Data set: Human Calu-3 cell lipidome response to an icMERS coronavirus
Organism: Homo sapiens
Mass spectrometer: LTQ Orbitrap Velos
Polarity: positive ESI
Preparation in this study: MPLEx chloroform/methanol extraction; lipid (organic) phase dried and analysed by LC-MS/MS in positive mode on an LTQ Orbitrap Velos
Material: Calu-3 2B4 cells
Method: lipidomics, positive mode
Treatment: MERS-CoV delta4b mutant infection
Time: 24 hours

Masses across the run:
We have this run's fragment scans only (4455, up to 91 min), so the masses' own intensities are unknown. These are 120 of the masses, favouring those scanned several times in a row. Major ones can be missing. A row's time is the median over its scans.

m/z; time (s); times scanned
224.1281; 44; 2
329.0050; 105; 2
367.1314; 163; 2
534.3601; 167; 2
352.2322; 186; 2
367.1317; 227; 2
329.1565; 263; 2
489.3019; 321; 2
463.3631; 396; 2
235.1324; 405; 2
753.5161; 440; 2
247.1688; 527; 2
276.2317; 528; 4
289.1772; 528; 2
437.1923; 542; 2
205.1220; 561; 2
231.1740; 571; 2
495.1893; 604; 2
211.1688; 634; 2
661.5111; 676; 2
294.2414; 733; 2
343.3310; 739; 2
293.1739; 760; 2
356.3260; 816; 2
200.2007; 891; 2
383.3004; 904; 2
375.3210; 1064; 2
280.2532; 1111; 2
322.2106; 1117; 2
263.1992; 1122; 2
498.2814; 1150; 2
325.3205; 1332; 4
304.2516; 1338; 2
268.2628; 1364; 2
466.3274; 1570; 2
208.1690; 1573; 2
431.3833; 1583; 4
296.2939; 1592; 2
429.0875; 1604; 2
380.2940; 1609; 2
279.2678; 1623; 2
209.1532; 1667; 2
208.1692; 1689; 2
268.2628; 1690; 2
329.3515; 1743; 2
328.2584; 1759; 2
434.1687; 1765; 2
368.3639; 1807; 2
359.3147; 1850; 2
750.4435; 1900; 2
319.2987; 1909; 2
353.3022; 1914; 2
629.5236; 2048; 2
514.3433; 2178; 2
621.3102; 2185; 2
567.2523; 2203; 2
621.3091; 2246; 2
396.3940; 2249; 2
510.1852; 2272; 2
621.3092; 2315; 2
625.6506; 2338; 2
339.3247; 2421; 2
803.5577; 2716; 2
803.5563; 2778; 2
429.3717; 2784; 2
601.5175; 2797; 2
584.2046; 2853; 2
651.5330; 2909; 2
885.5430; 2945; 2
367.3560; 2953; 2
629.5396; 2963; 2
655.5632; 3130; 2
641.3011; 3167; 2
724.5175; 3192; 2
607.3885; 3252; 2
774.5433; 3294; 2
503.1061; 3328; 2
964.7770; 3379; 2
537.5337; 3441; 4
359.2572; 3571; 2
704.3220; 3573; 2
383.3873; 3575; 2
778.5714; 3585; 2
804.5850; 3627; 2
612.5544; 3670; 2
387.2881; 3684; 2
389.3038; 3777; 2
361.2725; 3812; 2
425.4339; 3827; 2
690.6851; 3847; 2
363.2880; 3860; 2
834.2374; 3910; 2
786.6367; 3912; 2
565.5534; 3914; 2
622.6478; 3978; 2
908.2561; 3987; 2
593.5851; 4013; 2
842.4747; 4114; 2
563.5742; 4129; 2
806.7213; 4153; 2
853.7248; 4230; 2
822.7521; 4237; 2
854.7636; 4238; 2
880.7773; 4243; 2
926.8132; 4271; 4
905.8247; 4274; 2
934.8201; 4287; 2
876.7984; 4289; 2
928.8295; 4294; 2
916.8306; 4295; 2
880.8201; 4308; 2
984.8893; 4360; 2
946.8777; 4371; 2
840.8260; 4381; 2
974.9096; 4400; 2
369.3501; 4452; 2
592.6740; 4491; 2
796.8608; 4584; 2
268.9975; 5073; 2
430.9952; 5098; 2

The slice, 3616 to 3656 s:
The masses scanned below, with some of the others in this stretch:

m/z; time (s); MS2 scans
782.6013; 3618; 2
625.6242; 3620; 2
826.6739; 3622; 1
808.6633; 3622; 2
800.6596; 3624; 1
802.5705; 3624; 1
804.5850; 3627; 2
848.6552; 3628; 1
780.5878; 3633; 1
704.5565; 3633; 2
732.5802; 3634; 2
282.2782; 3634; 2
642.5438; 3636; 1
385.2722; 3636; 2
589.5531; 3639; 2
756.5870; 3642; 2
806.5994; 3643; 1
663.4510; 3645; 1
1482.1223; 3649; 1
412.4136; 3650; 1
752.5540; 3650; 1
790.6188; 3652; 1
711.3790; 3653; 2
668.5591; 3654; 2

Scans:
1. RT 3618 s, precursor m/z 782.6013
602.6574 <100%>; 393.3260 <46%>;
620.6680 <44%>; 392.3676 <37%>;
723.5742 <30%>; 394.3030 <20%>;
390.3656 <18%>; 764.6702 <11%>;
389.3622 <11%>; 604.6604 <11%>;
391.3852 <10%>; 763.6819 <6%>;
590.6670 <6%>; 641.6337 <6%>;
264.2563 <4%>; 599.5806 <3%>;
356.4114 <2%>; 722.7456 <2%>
Best ion formula, uncertain: C45H85NO7P+. A better scan would help confirm this.

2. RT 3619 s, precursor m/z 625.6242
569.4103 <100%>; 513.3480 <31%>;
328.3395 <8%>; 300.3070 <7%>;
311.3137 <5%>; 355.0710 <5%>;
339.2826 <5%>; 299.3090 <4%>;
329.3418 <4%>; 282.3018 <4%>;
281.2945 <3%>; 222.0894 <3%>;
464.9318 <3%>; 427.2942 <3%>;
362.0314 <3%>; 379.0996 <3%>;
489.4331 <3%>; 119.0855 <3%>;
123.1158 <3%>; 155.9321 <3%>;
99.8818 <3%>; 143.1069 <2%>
Reads as inorganic or metal-containing ion. A better scan would help confirm this.

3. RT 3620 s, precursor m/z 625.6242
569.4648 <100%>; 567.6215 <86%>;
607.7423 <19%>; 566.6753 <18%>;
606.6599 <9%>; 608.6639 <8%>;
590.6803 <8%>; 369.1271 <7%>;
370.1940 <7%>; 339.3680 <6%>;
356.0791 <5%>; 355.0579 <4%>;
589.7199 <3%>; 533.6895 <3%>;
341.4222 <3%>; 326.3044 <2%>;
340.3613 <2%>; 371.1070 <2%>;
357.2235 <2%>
Reads as inorganic or metal-containing ion. A better scan would help confirm this.

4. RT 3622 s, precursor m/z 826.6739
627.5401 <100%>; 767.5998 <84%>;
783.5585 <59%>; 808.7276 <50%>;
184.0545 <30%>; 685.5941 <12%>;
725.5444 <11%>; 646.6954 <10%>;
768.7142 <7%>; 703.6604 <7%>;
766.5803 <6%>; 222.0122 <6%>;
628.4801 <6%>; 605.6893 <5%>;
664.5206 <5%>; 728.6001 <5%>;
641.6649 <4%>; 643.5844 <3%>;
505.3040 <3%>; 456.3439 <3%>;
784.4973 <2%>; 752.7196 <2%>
Best ion formula, uncertain: C48H92NO9+. A better scan would help confirm this.
Assigned peaks: 685.5941 = C41H81O7+; 703.6604 = C46H87O4+; 728.6001 = C42H82NO8+ loss of C6H10O; 767.5998 = C45H83O9+ loss of C3H9N

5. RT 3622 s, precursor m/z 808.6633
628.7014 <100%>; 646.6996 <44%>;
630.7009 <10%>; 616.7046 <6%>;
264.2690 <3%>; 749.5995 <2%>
Ion formula C48H90NO8+; adduct and structure open. A better scan would help confirm this. Some main peaks are unassigned, so the spectrum may be mixed.

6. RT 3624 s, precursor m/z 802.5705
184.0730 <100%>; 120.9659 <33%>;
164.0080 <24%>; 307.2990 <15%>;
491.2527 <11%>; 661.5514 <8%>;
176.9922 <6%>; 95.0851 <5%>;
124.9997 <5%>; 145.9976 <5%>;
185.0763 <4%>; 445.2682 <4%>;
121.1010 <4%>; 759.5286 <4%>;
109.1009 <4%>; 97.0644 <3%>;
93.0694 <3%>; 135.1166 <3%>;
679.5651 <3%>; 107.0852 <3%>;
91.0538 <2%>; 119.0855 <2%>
Best ion formula, uncertain: C45H82NNaO7P+.
Assigned peaks: 95.0851 = C7H11+; 145.9976 = C2H6NNaO3P+; 164.0080 = C2H8NNaO4P+; 176.9922 = C3H7NaO5P+; 307.2990 = C21H39O+; 445.2682 = C21H43NaO6P+; 491.2527 = C25H41NaO6P+; 661.5514 = C43H74NaO3+

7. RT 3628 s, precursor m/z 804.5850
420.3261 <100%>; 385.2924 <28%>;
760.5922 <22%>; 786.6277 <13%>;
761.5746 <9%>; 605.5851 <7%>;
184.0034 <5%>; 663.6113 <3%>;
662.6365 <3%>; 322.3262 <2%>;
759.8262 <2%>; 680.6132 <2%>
Ion formula C47H83NO7P+; adduct and structure open. A better scan would help confirm this.
Assigned peaks: 420.3261 = C29H42NO+; 605.5851 = C40H77O3+

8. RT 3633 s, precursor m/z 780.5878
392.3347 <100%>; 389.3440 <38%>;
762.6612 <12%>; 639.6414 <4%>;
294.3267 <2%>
Best ion formula, uncertain: C45H83NO7P+.

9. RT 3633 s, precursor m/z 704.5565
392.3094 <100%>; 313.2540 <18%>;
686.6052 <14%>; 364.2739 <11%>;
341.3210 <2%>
Ion formula C39H79NO7P+; adduct and structure open. A better scan would help confirm this.

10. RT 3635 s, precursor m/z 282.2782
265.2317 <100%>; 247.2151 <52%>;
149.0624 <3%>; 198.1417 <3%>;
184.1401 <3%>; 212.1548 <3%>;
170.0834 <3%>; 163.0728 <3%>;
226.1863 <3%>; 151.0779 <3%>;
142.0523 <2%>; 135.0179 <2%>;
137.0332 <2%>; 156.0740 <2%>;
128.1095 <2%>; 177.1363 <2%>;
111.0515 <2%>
Ion formula C18H36NO+; adduct and structure open. A better scan would help confirm this. Some main peaks are unassigned, so the spectrum may be mixed.

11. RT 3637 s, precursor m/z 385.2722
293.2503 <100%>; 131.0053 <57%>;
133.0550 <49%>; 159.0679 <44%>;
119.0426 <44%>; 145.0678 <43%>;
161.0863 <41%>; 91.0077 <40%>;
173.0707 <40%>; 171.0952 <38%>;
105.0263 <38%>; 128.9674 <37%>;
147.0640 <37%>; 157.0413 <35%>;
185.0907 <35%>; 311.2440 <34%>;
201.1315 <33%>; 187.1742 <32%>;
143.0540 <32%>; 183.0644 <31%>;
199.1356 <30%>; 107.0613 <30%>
Ion formula C25H37O3+; adduct and structure open. A better scan would help confirm this.

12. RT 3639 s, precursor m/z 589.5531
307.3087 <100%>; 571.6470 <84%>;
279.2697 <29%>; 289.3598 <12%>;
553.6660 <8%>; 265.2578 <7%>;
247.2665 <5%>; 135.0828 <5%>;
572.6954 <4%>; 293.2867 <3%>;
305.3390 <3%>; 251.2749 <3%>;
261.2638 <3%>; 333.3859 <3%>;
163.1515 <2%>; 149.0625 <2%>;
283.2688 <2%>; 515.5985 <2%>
Ion formula C39H73O3+; adduct and structure open. A better scan would help confirm this. Some main peaks are unassigned, so the spectrum may be mixed.

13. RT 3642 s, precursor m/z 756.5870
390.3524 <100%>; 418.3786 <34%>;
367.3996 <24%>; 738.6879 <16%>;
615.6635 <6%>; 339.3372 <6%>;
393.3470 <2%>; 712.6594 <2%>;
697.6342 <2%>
Best ion formula, uncertain: C43H83NO7P+. A better scan would help confirm this.

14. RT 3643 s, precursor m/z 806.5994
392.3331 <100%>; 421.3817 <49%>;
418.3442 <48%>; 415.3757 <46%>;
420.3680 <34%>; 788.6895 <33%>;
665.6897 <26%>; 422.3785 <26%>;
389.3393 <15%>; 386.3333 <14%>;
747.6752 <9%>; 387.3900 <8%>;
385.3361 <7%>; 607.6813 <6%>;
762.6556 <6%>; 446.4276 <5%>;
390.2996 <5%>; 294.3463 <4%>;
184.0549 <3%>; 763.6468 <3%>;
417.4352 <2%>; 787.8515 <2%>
Best ion formula, uncertain: C47H85NO7P+. A better scan would help confirm this.

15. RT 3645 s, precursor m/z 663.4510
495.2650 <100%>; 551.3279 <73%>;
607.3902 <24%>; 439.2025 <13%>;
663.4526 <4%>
[M+H]+ of C42H63O4P; probably Tris(2,4-di-tert-butylphenyl)phosphate, CC(C)(C)c1ccc(OP(=O)(Oc2ccc(C(C)(C)C)cc2C(C)(C)C)Oc2ccc(C(C)(C)C)cc2C(C)(C)C)c(C(C)(C)C)c1 or a near isomer.
Possible structures for C42H63O4P [M+H]+ (probability): Tris(2,4-di-tert-butylphenyl)phosphate, CC(C)(C)c1ccc(OP(=O)(Oc2ccc(C(C)(C)C)cc2C(C)(C)C)Oc2ccc(C(C)(C)C)cc2C(C)(C)C)c(C(C)(C)C)c1: 0.40; tris(3,5-ditert-butylphenyl) phosphate, CC(C)(C)c1cc(OP(=O)(Oc2cc(C(C)(C)C)cc(C(C)(C)C)c2)Oc2cc(C(C)(C)C)cc(C(C)(C)C)c2)cc(C(C)(C)C)c1: 0.04; none of these: 0.56
Assigned peaks: 439.2025 = C26H32O4P+; 495.2650 = C30H40O4P+; 551.3279 = C34H48O4P+; 607.3902 = C38H56O4P+ loss of C4H8; 663.4526 = C42H64O4P+ (precursor)

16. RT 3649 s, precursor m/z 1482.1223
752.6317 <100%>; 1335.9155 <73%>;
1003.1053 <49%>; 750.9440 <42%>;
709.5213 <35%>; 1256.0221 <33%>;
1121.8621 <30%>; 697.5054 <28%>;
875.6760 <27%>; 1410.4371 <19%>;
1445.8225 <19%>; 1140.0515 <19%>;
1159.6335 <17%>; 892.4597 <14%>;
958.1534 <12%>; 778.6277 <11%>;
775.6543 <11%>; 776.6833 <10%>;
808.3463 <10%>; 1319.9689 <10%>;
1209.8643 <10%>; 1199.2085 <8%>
Best ion formula, uncertain: C82H160N2NaO14P2+. This ion alone may not settle the call.

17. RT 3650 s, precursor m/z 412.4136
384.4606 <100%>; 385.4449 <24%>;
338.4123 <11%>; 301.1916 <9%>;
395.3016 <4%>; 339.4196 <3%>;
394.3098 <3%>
Best ion formula, uncertain: C26H54NO2+.

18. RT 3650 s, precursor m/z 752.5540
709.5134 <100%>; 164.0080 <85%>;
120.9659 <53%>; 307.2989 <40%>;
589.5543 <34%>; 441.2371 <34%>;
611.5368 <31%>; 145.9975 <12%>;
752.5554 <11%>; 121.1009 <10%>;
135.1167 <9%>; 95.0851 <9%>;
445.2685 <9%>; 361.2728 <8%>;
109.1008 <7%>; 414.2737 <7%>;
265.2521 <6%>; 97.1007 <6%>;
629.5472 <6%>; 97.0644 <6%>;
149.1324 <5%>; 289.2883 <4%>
Losses from the precursor: C2H8NO4P to 611.5368. Small ions: 135.1167 C10H15+, 121.1009 C9H13+, 109.1008 C8H13+, 97.1007 C7H13+, 97.0644 C6H9O+, 95.0851 C7H11+. No formula scored well. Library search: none.

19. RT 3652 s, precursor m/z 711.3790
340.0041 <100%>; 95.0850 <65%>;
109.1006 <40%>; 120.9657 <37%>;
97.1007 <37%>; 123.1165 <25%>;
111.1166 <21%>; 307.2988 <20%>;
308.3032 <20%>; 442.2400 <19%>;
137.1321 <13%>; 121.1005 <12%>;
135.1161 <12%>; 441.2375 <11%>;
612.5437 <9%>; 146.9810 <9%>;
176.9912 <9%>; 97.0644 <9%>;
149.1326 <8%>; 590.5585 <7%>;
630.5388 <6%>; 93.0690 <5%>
Small ions: 149.1326 C11H17+, 137.1321 C10H17+, 135.1161 C10H15+, 123.1165 C9H15+, 121.1005 C9H13+, 111.1166 C8H15+, 109.1006 C8H13+, 97.1007 C7H13+, 97.0644 C6H9O+, 95.0850 C7H11+, 93.0690 C7H9+. No formula scored well. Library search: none.

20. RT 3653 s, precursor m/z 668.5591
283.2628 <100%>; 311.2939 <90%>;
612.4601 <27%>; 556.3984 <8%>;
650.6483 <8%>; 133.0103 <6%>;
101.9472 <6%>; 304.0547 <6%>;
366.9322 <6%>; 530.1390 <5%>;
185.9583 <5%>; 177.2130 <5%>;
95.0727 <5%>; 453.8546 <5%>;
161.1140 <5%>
Best ion formula, uncertain: C43H74NO4+. A better scan would help confirm this.
Assigned peaks: 283.2628 = C18H35O2+; 311.2939 = C20H39O2+

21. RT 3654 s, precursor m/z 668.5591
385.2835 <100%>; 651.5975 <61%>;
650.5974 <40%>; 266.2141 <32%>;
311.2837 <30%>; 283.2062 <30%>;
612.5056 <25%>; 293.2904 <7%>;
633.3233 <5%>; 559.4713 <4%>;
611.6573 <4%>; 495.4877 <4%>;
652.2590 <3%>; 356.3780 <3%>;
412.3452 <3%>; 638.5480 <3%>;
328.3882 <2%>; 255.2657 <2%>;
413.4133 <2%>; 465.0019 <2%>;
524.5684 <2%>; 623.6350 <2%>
Best ion formula, uncertain: C43H74NO4+. A better scan would help confirm this.

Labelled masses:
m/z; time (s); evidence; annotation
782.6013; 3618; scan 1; tentatively C45H85NO7P+
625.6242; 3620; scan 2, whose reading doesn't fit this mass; unlabelled
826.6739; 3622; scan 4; tentatively C48H92NO9+
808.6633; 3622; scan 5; probably C48H90NO8+ (the spectrum may be mixed)
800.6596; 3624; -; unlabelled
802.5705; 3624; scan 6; tentatively C45H82NNaO7P+
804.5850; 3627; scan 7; probably C47H83NO7P+
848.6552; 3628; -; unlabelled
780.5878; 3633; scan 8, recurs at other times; tentatively C45H83NO7P+ (perhaps background, or a peak's tail)
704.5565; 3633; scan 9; probably C39H79NO7P+
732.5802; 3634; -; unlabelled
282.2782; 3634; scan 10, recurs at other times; probably C18H36NO+ (the spectrum may be mixed) (perhaps background, or a peak's tail)
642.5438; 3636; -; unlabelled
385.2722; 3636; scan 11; probably C25H37O3+
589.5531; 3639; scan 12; probably C39H73O3+ (the spectrum may be mixed)
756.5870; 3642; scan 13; tentatively C43H83NO7P+
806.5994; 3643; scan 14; tentatively C47H85NO7P+
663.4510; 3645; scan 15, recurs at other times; likely Tris(2,4-di-tert-butylphenyl)phosphate or an isomer, C42H63O4P [M+H]+, usually a lab contaminant (perhaps background, or a peak's tail)
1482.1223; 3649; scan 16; tentatively C82H160N2NaO14P2+
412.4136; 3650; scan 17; tentatively C26H54NO2+
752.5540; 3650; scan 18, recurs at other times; unlabelled (perhaps background, or a peak's tail)
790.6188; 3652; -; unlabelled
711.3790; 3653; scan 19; unlabelled
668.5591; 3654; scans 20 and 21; tentatively C43H74NO4+